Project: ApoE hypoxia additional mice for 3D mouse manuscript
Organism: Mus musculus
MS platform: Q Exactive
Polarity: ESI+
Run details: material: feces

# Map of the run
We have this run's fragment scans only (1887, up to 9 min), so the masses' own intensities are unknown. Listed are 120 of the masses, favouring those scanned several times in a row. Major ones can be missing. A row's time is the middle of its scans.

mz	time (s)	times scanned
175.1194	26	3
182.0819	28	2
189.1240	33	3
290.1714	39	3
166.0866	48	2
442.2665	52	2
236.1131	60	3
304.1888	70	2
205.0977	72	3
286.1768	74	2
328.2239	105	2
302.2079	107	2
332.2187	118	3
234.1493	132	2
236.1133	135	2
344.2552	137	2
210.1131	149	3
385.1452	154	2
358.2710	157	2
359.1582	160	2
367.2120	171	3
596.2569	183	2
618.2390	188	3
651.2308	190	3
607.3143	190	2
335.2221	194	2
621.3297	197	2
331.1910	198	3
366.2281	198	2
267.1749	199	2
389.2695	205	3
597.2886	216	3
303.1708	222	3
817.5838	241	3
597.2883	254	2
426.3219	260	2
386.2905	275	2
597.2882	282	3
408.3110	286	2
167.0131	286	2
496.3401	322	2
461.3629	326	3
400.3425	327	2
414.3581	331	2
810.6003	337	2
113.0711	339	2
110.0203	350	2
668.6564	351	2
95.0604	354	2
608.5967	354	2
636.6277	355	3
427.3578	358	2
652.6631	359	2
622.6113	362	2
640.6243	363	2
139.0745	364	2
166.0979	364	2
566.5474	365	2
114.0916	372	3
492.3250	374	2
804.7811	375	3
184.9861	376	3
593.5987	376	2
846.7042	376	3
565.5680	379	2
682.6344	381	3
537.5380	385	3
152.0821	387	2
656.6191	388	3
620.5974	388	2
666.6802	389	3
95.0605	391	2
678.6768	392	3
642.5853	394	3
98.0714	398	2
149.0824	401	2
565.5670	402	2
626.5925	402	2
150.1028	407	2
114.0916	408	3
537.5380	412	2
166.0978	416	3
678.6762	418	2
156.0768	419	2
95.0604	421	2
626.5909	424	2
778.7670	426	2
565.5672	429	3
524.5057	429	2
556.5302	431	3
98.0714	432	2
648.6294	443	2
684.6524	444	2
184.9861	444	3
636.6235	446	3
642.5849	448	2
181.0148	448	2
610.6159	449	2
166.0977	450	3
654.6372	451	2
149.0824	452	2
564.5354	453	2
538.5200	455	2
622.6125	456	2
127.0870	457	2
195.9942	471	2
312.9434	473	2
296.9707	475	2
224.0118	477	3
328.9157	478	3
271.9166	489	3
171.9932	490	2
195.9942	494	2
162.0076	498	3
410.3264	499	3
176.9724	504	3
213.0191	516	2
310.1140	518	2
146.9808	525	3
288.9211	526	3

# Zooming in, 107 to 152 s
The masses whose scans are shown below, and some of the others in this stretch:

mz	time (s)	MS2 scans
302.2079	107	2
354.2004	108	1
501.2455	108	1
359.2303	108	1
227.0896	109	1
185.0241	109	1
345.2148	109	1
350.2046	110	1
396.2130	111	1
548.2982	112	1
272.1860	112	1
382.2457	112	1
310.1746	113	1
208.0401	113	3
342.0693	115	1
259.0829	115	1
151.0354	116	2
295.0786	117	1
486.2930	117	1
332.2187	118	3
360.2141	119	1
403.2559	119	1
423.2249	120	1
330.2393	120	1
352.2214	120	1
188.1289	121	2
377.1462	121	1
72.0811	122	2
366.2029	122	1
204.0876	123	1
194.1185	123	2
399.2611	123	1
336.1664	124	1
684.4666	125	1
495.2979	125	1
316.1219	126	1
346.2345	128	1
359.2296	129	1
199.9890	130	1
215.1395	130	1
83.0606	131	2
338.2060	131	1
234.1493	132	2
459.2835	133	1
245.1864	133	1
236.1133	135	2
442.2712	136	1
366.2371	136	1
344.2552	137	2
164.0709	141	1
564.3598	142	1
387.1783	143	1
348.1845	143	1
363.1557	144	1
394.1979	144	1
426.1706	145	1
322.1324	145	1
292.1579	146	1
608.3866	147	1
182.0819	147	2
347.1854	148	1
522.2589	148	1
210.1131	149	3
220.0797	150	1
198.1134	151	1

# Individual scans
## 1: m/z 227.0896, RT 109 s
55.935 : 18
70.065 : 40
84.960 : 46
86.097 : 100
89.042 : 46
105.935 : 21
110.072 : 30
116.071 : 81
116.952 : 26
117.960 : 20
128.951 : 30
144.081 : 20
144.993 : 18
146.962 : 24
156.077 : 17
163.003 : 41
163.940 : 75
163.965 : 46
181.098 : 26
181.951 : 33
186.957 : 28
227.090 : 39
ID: By mass alone: 156.077 C6H10N3O2+, 116.071 C5H10NO2+, 110.072 C5H8N3+, 70.065 C4H8N+. No confident formula. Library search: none.

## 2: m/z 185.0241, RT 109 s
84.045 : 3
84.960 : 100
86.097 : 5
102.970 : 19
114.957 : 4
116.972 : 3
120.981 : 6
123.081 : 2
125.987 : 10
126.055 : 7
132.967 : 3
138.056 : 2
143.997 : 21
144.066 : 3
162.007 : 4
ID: Probably not a sample metabolite as such: calcium adduct ion, CaC5H9N2O3+. Confidence 0.68.

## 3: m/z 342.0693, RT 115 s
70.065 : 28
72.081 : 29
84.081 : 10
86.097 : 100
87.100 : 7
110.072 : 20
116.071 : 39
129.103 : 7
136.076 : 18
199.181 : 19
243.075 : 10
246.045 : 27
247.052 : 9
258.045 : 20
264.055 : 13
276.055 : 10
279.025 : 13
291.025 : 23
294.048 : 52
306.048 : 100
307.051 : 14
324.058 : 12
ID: Neutral losses: H2O to 324.058, 2 H2O to 306.048. By mass alone: 136.076 C8H10NO+, 129.103 C6H13N2O+, 116.071 C5H10NO2+, 110.072 C5H8N3+, 86.097 C5H12N+, 84.081 C5H10N+, 72.081 C4H10N+, 70.065 C4H8N+. No confident formula. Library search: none.

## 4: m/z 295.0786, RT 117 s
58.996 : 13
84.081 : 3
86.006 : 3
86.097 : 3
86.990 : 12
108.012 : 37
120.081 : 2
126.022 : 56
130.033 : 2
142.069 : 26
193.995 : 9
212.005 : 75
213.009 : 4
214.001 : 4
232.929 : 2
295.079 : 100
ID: C10H19N2O4S2+; most likely C10H18N2O4S2 as [M+H]+. No structure assigned. Confidence 0.81. Likely class: Carboxylic acids and derivatives.
Assigned peaks: 58.996 = C2H3S+; 84.081 = C5H10N+; 86.006 = C3H4NS+; 86.990 = C3H3OS+; 108.012 = C2H6NO2S+ (C8H13NO2S lost); 126.022 = C2H8NO3S+ (C8H11NOS lost); 142.069 = C7H12NS+ (C3H7NO4S lost); 193.995 = C5H8NO3S2+ (C5H11NO lost); 212.005 = C5H10NO4S2+ (C5H9N lost); 295.079 = precursor
Ranked candidates for C10H18N2O4S2 [M+H]+: 0.48 CCC(C)C1=NC(C(=O)NCCS(=O)(=O)O)CS1; 0.52 something else

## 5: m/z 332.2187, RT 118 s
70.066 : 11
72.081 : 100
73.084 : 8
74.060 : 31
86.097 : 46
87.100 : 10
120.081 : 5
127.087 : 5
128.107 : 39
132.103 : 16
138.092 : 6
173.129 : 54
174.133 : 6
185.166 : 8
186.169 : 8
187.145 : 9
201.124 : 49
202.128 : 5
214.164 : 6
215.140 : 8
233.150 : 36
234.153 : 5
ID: C15H30N3O5+; most likely C15H29N3O5 as [M+H]+. No structure assigned. Confidence 0.96.
Assigned peaks: 70.066 = C4H8N+; 72.081 = C4H10N+; 74.060 = C3H8NO+; 86.097 = C5H12N+; 120.081 = C8H10N+; 127.087 = C6H11N2O+; 128.107 = C7H14NO+; 132.103 = C6H14NO2+; 138.092 = C8H12NO+ (C7H18N2O4 lost); 173.129 = C8H17N2O2+ (C7H13NO3 lost); 185.166 = C10H21N2O+ (C5H9NO4 lost); 187.145 = C9H19N2O2+ (C6H11NO3 lost); 201.124 = C9H17N2O3+ (C6H13NO2 lost); 215.140 = C10H19N2O3+ (C5H11NO2 lost); 233.150 = C10H21N2O4+ (C5H9NO lost)
Ranked candidates for C15H29N3O5 [M+H]+: 0.07 Leu-Thr-Val, CC(C)CC(N)C(=O)NC(C(=O)NC(C(=O)O)C(C)C)C(C)O; 0.07 Val-Thr-Leu, CC(C)CC(NC(=O)C(NC(=O)C(N)C(C)C)C(C)O)C(=O)O; 0.86 something else

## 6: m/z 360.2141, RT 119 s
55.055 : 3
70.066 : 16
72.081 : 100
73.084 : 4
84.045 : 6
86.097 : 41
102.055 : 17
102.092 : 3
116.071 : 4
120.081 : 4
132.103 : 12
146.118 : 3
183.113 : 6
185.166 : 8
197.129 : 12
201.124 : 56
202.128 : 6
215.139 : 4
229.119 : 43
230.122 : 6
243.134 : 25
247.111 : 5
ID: C16H30N3O6+; most likely C16H29N3O6 as [M+H]+. No structure assigned. Confidence 0.99.
Assigned peaks: 70.066 = C4H8N+; 72.081 = C4H10N+; 84.045 = C4H6NO+; 86.097 = C5H12N+; 102.055 = C4H8NO2+; 132.103 = C6H14NO2+; 183.113 = C9H15N2O2+ (C7H15NO4 lost); 185.166 = C10H21N2O+ (C6H9NO5 lost); 197.129 = C10H17N2O2+ (C6H13NO4 lost); 201.124 = C9H17N2O3+ (C7H13NO3 lost); 229.119 = C10H17N2O4+ (C6H13NO2 lost); 243.134 = C11H19N2O4+ (C5H11NO2 lost)
Ranked candidates for C16H29N3O6 [M+H]+: 0.07 Val-Glu-Ile, CCC(C)C(NC(=O)C(CCC(=O)O)NC(=O)C(N)C(C)C)C(=O)O; 0.03 Glu-Val-Ile, CCC(C)C(NC(=O)C(NC(=O)C(N)CCC(=O)O)C(C)C)C(=O)O; 0.90 something else

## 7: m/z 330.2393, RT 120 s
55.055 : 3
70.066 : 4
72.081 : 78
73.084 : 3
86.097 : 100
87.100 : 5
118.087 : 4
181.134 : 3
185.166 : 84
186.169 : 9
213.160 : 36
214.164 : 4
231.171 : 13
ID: C16H32N3O4+; most likely C16H31N3O4 as [M+H]+. No structure assigned. Confidence 1.00. Likely class: Polypeptides.
Assigned peaks: 72.081 = C4H10N+; 86.097 = C5H12N+; 185.166 = C10H21N2O+ (C6H11NO3 lost); 213.160 = C11H21N2O2+ (C5H11NO2 lost); 231.171 = C11H23N2O3+ (C5H9NO lost)
Ranked candidates for C16H31N3O4 [M+H]+: 0.11 Leu-Val-Val, CC(C)CC(N)C(=O)NC(C(=O)NC(C(=O)O)C(C)C)C(C)C; 0.05 Ile-Val-Val, CCC(C)C(N)C(=O)NC(C(=O)NC(C(=O)O)C(C)C)C(C)C; 0.05 Val-Ile-Val, CCC(C)C(NC(=O)C(N)C(C)C)C(=O)NC(C(=O)O)C(C)C; 0.03 Val-Leu-Val, CC(C)CC(NC(=O)C(N)C(C)C)C(=O)NC(C(=O)O)C(C)C; 0.76 something else

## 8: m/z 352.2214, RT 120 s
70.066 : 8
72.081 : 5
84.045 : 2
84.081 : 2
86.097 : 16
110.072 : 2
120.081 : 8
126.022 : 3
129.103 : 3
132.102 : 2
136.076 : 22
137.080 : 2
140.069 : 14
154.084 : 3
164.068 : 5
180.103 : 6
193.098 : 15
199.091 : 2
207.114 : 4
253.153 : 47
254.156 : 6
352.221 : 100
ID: Elutes with scan 7, and together they fit one molecule, C16H31N3O4, as [M+H]+ there and [M+Na]+ here. That would make the ion C16H31N3NaO4+.
Assigned peaks: 70.066 = C4H8N+; 72.081 = C4H10N+; 84.045 = C4H6NO+; 84.081 = C5H10N+; 86.097 = C5H12N+; 110.072 = C5H8N3+; 120.081 = C8H10N+; 129.103 = C6H13N2O+; 136.076 = C8H10NO+; 140.069 = C5H11NNaO2+; 154.084 = C6H13NNaO2+ (C10H18N2O2 lost); 164.068 = C7H11NNaO2+ (C9H20N2O2 lost); 180.103 = C10H14NO2+; 193.098 = C10H13N2O2+; 253.153 = C11H22N2NaO3+ (C5H9NO lost); 352.221 = precursor

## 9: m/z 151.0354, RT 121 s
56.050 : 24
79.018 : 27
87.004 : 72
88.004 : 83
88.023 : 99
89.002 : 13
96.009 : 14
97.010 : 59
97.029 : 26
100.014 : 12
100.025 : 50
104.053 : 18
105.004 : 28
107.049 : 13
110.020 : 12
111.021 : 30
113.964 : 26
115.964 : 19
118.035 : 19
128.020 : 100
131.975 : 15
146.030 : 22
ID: By mass alone: 97.029 C5H5O2+. No confident formula. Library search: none.

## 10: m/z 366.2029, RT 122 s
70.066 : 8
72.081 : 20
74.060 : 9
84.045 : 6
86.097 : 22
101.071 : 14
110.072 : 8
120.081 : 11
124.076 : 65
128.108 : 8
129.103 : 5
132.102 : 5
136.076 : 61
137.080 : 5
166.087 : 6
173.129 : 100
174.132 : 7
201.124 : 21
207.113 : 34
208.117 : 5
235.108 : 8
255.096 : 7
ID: [M+H]+ of C18H27N3O5; a weak lead is Thr-Val-Phe, CC(C)C(NC(=O)C(N)C(C)O)C(=O)NC(Cc1ccccc1)C(=O)O or something close to it. Confidence 0.58. Likely class: Polypeptides.
Assigned peaks: 70.066 = C4H8N+; 72.081 = C4H10N+; 74.060 = C3H8NO+; 84.045 = C4H6NO+; 86.097 = C5H12N+; 101.071 = C4H9N2O+; 110.072 = C5H8N3+; 120.081 = C8H10N+; 124.076 = C7H10NO+; 128.108 = C7H14NO+; 129.103 = C6H13N2O+; 132.102 = C6H14NO2+; 136.076 = C8H10NO+; 166.087 = C9H12NO2+; 173.129 = C8H17N2O2+ (C10H11NO3 lost); 201.124 = C9H17N2O3+ (C9H11NO2 lost); 207.113 = C11H15N2O2+ (C7H13NO3 lost); 235.108 = C12H15N2O3+ (C6H13NO2 lost)

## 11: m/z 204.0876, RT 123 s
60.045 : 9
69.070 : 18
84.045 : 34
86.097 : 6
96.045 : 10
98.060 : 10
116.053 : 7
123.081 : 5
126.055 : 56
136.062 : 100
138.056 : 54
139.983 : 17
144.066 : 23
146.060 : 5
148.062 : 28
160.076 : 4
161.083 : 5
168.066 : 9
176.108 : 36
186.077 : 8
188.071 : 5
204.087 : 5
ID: Composition C8H14NO5+; not identified further. Confidence 0.97.
Assigned peaks: 60.045 = C2H6NO+ (C6H8O4 lost); 69.070 = C5H9+ (C3H5NO5 lost); 84.045 = C4H6NO+ (C4H8O4 lost); 86.097 = C5H12N+ (C3H2O5 lost); 96.045 = C5H6NO+ (C3H8O4 lost); 98.060 = C5H8NO+ (C3H6O4 lost); 126.055 = C6H8NO2+ (C2H6O3 lost); 138.056 = C7H8NO2+; 144.066 = C6H10NO3+ (C2H4O2 lost); 168.066 = C8H10NO3+ (2 H2O lost); 186.077 = C8H12NO4+ (H2O lost); 204.087 = precursor

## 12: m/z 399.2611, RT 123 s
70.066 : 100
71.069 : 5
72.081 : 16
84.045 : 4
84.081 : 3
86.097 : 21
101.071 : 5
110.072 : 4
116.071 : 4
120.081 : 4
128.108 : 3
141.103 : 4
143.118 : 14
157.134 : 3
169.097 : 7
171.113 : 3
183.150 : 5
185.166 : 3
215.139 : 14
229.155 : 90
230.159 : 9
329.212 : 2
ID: [M+H]+ of C19H34N4O5; a weak lead is CCC(C)C(NC(=O)C1CCCN1C(=O)C(NC(=O)C(C)N)C(C)C)C(=O)O or something close to it. Confidence 0.52. Likely class: Polypeptides.
Assigned peaks: 70.066 = C4H8N+; 72.081 = C4H10N+; 86.097 = C5H12N+; 101.071 = C4H9N2O+; 116.071 = C5H10NO2+; 143.118 = C7H15N2O+; 169.097 = C8H13N2O2+; 183.150 = C10H19N2O+; 215.139 = C10H19N2O3+ (C9H16N2O2 lost); 229.155 = C11H21N2O3+ (C8H14N2O2 lost)
Ranked candidates for C19H34N4O5 [M+H]+: 0.12 CCC(C)C(NC(=O)C1CCCN1C(=O)C(NC(=O)C(C)N)C(C)C)C(=O)O; 0.04 CCC(C)C(NC(=O)C1CCCN1C(=O)C(C)NC(=O)C(N)C(C)C)C(=O)O (in silico); 0.84 something else

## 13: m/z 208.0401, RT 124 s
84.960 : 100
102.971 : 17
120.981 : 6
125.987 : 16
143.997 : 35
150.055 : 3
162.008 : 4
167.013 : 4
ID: Probably not a sample metabolite as such: calcium adduct ion, CaC7H10N3O2+. Confidence 0.80.

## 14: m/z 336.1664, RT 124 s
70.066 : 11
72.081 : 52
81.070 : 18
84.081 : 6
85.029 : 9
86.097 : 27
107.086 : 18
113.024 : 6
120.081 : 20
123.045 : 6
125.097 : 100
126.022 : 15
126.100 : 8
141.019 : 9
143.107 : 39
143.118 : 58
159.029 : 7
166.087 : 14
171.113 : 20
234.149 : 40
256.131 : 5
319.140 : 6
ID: Tentative composition C14H26NO8+. Confidence 0.64.
Assigned peaks: 81.070 = C6H9+; 85.029 = C4H5O2+; 107.086 = C8H11+; 113.024 = C5H5O3+; 123.045 = C7H7O2+; 125.097 = C8H13O+; 141.019 = C6H5O4+; 143.107 = C8H15O2+ (C6H11NO6 lost); 159.029 = C6H7O5+ (C8H19NO3 lost); 166.087 = C9H12NO2+; 319.140 = C14H23O8+ (NH3 lost)

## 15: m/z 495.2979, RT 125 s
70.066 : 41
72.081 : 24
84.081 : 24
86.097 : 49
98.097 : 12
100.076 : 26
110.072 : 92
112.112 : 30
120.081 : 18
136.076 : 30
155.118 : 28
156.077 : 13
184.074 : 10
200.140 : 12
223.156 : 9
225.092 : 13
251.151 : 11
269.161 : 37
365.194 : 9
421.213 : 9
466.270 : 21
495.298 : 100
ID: C28H39N4O4+; most likely C28H38N4O4 as [M+H]+. No structure assigned. A better scan would help confirm this. Confidence 0.72.
Assigned peaks: 70.066 = C4H8N+; 72.081 = C4H10N+; 84.081 = C5H10N+; 86.097 = C5H12N+; 98.097 = C6H12N+; 100.076 = C5H10NO+; 110.072 = C5H8N3+; 112.112 = C7H14N+; 120.081 = C8H10N+; 136.076 = C8H10NO+; 155.118 = C8H15N2O+; 156.077 = C6H10N3O2+; 200.140 = C9H18N3O2+; 223.156 = C11H19N4O+; 225.092 = C15H13O2+; 251.151 = C12H19N4O2+; 269.161 = C12H21N4O3+; 421.213 = C25H29N2O4+ (C3H10N2 lost); 466.270 = C27H36N3O4+ (CH3N lost); 495.298 = precursor
Ranked candidates for C28H38N4O4 [M+H]+: 0.12 O=C1CC2NCCCNCCCCN(CCCN1)C(=O)CCc1ccc(O)c(c1)Oc1ccc2cc1 (in silico); 0.88 something else

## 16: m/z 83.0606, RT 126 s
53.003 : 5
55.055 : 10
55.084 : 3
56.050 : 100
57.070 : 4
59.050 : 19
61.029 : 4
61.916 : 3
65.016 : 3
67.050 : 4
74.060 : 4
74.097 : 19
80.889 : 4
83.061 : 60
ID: [M+H]+ of C4H6N2; best candidate, uncertain: Fomepizole, Cc1cn[nH]c1. Confidence 0.62. Likely class: Azoles.
Assigned peaks: 56.050 = C3H6N+ (HCN lost); 83.061 = precursor
Ranked candidates for C4H6N2 [M+H]+: 0.62 Fomepizole, Cc1cn[nH]c1; 0.06 4-methylimidazole, Cc1cnc[nH]1; 0.32 something else

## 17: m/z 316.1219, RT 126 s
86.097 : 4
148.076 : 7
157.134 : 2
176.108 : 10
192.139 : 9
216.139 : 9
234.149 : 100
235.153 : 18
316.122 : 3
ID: Tentative composition C14H22NO5S+. Confidence 0.58.
Assigned peaks: 148.076 = C9H10NO+ (C5H12O4S lost); 176.108 = C11H14NO+ (C3H8O4S lost); 192.139 = C12H18NO+ (C2H4O4S lost); 216.139 = C14H18NO+; 234.149 = C14H20NO2+ (H2O3S lost); 316.122 = precursor

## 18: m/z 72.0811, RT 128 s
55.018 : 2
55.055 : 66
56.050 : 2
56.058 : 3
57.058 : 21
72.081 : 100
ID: Tentative composition C4H10N+. Confidence 0.87.
Assigned peaks: 55.055 = C4H7+ (NH3 lost); 72.081 = precursor

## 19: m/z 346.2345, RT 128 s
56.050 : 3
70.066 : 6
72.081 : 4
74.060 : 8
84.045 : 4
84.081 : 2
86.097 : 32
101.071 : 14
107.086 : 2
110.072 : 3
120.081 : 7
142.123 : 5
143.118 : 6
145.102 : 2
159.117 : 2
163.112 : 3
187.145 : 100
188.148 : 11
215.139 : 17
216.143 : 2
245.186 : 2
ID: C16H32N3O5+; most likely C16H31N3O5 as [M+H]+. No structure assigned. Confidence 0.96. Likely class: Polypeptides.
Assigned peaks: 70.066 = C4H8N+; 74.060 = C3H8NO+; 86.097 = C5H12N+; 101.071 = C4H9N2O+; 120.081 = C8H10N+; 142.123 = C8H16NO+; 143.118 = C7H15N2O+; 187.145 = C9H19N2O2+ (C7H13NO3 lost); 215.139 = C10H19N2O3+ (C6H13NO2 lost)
Ranked candidates for C16H31N3O5 [M+H]+: 0.13 Thr-Ile-Ile, CCC(C)C(NC(=O)C(NC(=O)C(N)C(C)O)C(C)CC)C(=O)O; 0.07 Thr-Ile-Leu, CCC(C)C(NC(=O)C(N)C(C)O)C(=O)NC(CC(C)C)C(=O)O; 0.05 Thr-Leu-Ile, CCC(C)C(NC(=O)C(CC(C)C)NC(=O)C(N)C(C)O)C(=O)O; 0.75 something else

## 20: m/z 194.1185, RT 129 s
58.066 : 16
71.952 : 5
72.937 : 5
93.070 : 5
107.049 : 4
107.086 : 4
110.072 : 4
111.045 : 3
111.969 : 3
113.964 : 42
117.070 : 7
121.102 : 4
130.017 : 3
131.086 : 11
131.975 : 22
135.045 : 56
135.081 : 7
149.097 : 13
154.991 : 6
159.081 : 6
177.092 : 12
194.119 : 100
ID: [M]+ of C11H16NO2; best candidate, uncertain: (4-carboxyphenyl)methyl-trimethylazanium, C[N+](C)(C)Cc1ccc(C(=O)O)cc1. Confidence 0.56.
Assigned peaks: 58.066 = C3H8N+ (C8H8O2 lost); 93.070 = C7H9+ (C4H7NO2 lost); 107.049 = C7H7O+ (C4H9NO lost); 107.086 = C8H11+ (C3H5NO2 lost); 111.045 = C6H7O2+ (C5H9N lost); 117.070 = C9H9+ (C2H7NO2 lost); 121.102 = C9H13+ (C2H3NO2 lost); 131.086 = C10H11+ (CH5NO2 lost); 135.045 = C8H7O2+ (C3H9N lost); 135.081 = C9H11O+ (C2H5NO lost); 149.097 = C10H13O+ (CH3NO lost); 159.081 = C11H11O+ (H2O + NH3 lost); 177.092 = C11H13O2+ (NH3 lost); 194.119 = precursor
Ranked candidates for C11H16NO2 [M]+: 0.56 (4-carboxyphenyl)methyl-trimethylazanium, C[N+](C)(C)Cc1ccc(C(=O)O)cc1; 0.44 something else

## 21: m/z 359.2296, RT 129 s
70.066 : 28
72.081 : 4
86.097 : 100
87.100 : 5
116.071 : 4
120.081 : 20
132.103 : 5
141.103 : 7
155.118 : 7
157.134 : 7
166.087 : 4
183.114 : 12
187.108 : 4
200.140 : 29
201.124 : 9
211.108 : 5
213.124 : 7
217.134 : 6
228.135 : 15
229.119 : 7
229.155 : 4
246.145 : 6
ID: [M+H]+ of C16H30N4O5; a weak lead is Asn-Leu-Ile, CCC(C)C(NC(=O)C(CC(C)C)NC(=O)C(N)CC(N)=O)C(=O)O or something close to it. Confidence 0.52. Likely class: Polypeptides.
Assigned peaks: 70.066 = C4H8N+; 72.081 = C4H10N+; 86.097 = C5H12N+; 116.071 = C5H10NO2+; 120.081 = C8H10N+; 132.103 = C6H14NO2+; 141.103 = C7H13N2O+; 155.118 = C8H15N2O+; 157.134 = C8H17N2O+; 166.087 = C9H12NO2+ (C7H19N3O3 lost); 183.114 = C9H15N2O2+ (C7H16N2O3 lost); 187.108 = C8H15N2O3+ (C8H16N2O2 lost); 200.140 = C9H18N3O2+ (C7H13NO3 lost); 201.124 = C9H17N2O3+ (C7H14N2O2 lost); 211.108 = C10H15N2O3+ (C6H16N2O2 lost); 213.124 = C10H17N2O3+ (C6H14N2O2 lost); 217.134 = C13H17N2O+; 228.135 = C10H18N3O3+ (C6H13NO2 lost); 229.119 = C10H17N2O4+ (C6H14N2O lost); 229.155 = C11H21N2O3+ (C5H10N2O2 lost); 246.145 = C10H20N3O4+ (C6H11NO lost)

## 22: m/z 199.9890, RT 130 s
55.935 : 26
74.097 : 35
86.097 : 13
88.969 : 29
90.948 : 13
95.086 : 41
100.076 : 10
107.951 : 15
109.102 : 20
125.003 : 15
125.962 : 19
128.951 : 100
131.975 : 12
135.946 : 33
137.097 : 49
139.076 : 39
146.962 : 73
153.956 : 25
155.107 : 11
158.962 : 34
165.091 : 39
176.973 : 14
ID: Probably not a sample metabolite as such: iron adduct ion, FeC5H8N2O3+. Confidence 0.94.

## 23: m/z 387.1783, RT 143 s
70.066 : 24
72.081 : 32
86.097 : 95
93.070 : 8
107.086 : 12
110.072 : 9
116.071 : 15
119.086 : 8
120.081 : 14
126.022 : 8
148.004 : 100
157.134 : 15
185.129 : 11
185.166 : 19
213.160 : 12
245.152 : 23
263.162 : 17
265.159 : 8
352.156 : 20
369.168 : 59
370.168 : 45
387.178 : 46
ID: Neutral losses: H2O to 369.168. By mass alone: 157.134 C8H17N2O+, 120.081 C8H10N+, 119.086 C9H11+, 116.071 C5H10NO2+, 110.072 C5H8N3+, 107.086 C8H11+, 93.070 C7H9+, 86.097 C5H12N+, 72.081 C4H10N+, 70.066 C4H8N+. No confident formula. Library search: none.

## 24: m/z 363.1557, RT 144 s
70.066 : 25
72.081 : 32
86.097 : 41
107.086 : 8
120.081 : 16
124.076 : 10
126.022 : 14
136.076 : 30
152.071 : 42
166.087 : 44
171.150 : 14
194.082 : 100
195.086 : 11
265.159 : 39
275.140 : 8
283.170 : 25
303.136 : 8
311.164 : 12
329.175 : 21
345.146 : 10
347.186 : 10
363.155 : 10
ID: C18H23N2O6+; most likely C18H22N2O6 as [M+H]+. No structure assigned. Confidence 0.88.
Assigned peaks: 70.066 = C4H8N+; 72.081 = C4H10N+; 86.097 = C5H12N+; 107.086 = C8H11+; 120.081 = C8H10N+; 124.076 = C7H10NO+; 136.076 = C8H10NO+; 152.071 = C8H10NO2+; 166.087 = C9H12NO2+ (C9H11NO4 lost); 194.082 = C10H12NO3+ (C8H11NO3 lost); 275.140 = C15H19N2O3+ (C3H4O3 lost); 303.136 = C16H19N2O4+ (C2H4O2 lost); 345.146 = C18H21N2O5+ (H2O lost); 363.155 = precursor

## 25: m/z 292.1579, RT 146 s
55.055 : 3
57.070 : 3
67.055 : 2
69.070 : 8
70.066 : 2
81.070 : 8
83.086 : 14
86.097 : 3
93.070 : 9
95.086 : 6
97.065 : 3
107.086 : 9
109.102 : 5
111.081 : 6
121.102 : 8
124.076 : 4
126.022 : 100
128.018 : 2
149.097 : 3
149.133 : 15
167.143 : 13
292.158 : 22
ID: A weak lead: FA 11:1 amide of taurine, C13H25NO4S, [M+H]+. Confidence 0.78.
Assigned peaks: 69.070 = C5H9+; 81.070 = C6H9+; 83.086 = C6H11+; 93.070 = C7H9+; 95.086 = C7H11+ (C6H15NO4S lost); 107.086 = C8H11+; 109.102 = C8H13+ (C5H13NO4S lost); 111.081 = C7H11O+ (C6H15NO3S lost); 121.102 = C9H13+; 126.022 = C2H8NO3S+ (C11H18O lost); 149.133 = C11H17+; 167.143 = C11H19O+ (C2H7NO3S lost); 292.158 = precursor

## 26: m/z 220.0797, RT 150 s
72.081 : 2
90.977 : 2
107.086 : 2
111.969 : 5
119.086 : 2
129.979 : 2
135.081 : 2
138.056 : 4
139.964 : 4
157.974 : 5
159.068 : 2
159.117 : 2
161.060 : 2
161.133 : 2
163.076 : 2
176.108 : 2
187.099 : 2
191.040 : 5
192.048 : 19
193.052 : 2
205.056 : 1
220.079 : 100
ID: Neutral losses: C2H4 to 192.048. By mass alone: 135.081 C9H11O+, 119.086 C9H11+, 107.086 C8H11+. Formula candidates: C12H14NOS+ 0.36. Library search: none.

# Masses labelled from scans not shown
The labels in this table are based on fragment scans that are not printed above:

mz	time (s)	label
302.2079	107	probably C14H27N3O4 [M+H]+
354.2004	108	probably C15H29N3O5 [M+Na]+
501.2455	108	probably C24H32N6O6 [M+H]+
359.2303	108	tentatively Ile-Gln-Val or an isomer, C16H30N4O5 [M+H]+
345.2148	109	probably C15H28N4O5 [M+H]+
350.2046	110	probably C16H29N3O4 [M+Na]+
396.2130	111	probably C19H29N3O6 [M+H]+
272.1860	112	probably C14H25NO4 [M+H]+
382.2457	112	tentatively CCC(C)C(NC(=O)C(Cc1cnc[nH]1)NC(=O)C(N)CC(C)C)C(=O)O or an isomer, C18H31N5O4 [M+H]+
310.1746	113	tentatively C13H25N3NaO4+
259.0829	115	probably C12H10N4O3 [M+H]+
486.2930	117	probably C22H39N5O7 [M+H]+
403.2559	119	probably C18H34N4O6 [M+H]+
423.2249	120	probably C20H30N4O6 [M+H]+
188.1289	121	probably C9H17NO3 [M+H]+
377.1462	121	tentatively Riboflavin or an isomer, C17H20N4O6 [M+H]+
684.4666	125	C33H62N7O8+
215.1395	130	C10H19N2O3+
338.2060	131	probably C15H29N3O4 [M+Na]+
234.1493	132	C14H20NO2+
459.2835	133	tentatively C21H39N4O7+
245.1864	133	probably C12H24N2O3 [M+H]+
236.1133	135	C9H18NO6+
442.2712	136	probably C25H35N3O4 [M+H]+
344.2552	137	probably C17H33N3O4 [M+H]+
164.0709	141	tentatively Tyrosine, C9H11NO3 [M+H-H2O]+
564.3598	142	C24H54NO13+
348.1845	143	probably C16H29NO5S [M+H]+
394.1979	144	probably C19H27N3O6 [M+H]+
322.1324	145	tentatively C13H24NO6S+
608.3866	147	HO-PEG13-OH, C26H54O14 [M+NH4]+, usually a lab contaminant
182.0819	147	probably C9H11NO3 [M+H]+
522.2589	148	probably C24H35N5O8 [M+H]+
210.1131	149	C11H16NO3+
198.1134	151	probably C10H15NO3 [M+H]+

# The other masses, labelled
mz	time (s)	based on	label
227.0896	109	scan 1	unknown
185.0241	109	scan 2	probably a calcium adduct ion
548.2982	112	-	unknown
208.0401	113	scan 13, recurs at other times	probably a calcium adduct ion (perhaps background, or a peak's tail)
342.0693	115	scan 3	unknown
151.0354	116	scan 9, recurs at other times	unknown (perhaps background, or a peak's tail)
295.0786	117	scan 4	probably C10H18N2O4S2 [M+H]+
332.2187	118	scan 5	probably C15H29N3O5 [M+H]+
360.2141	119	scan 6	probably C16H29N3O6 [M+H]+
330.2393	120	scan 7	probably C16H31N3O4 [M+H]+
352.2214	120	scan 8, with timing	probably [M+Na]+ of the molecule that gives 330.2393 (C16H31N3O4)
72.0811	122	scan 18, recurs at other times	tentatively C4H10N+ (perhaps background, or a peak's tail)
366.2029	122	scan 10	tentatively Thr-Val-Phe or an isomer, C18H27N3O5 [M+H]+
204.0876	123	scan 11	C8H14NO5+
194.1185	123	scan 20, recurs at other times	tentatively (4-carboxyphenyl)methyl-trimethylazanium, C11H16NO2 [M]+, usually a lab contaminant (perhaps background, or a peak's tail)
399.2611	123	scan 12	tentatively CCC(C)C(NC(=O)C1CCCN1C(=O)C(NC(=O)C(C)N)C(C)C)C(=O)O or an isomer, C19H34N4O5 [M+H]+
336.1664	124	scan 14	tentatively C14H26NO8+
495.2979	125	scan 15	probably C28H38N4O4 [M+H]+
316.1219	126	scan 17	tentatively C14H22NO5S+
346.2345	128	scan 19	probably C16H31N3O5 [M+H]+
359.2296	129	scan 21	tentatively Asn-Leu-Ile or an isomer, C16H30N4O5 [M+H]+
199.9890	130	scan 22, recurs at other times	probably an iron adduct ion (perhaps background, or a peak's tail)
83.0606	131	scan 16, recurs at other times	tentatively Fomepizole, C4H6N2 [M+H]+ (perhaps background, or a peak's tail)
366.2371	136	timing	probably [M+Na]+ of the molecule that gives 344.2552 (C17H33N3O4)
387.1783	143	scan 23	unknown
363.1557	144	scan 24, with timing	probably [2M+H]+ of the molecule that gives 164.0709 (tentatively Tyrosine)
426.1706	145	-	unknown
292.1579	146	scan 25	tentatively FA 11:1 amide of taurine, C13H25NO4S [M+H]+
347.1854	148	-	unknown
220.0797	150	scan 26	unknown

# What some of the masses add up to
- At 120 s, 2 masses probably come from one molecule, C16H31N3O4: 330.2393 [M+H]+ and 352.2214 [M+Na]+.
- At 137 s, 2 masses probably come from one molecule, C17H33N3O4: 344.2552 [M+H]+ and 366.2371 [M+Na]+.
- At 141 s, 2 masses probably come from one molecule, tentatively Tyrosine (C9H11NO3): 164.0709 [M+H-H2O]+ and 363.1557 [2M+H]+.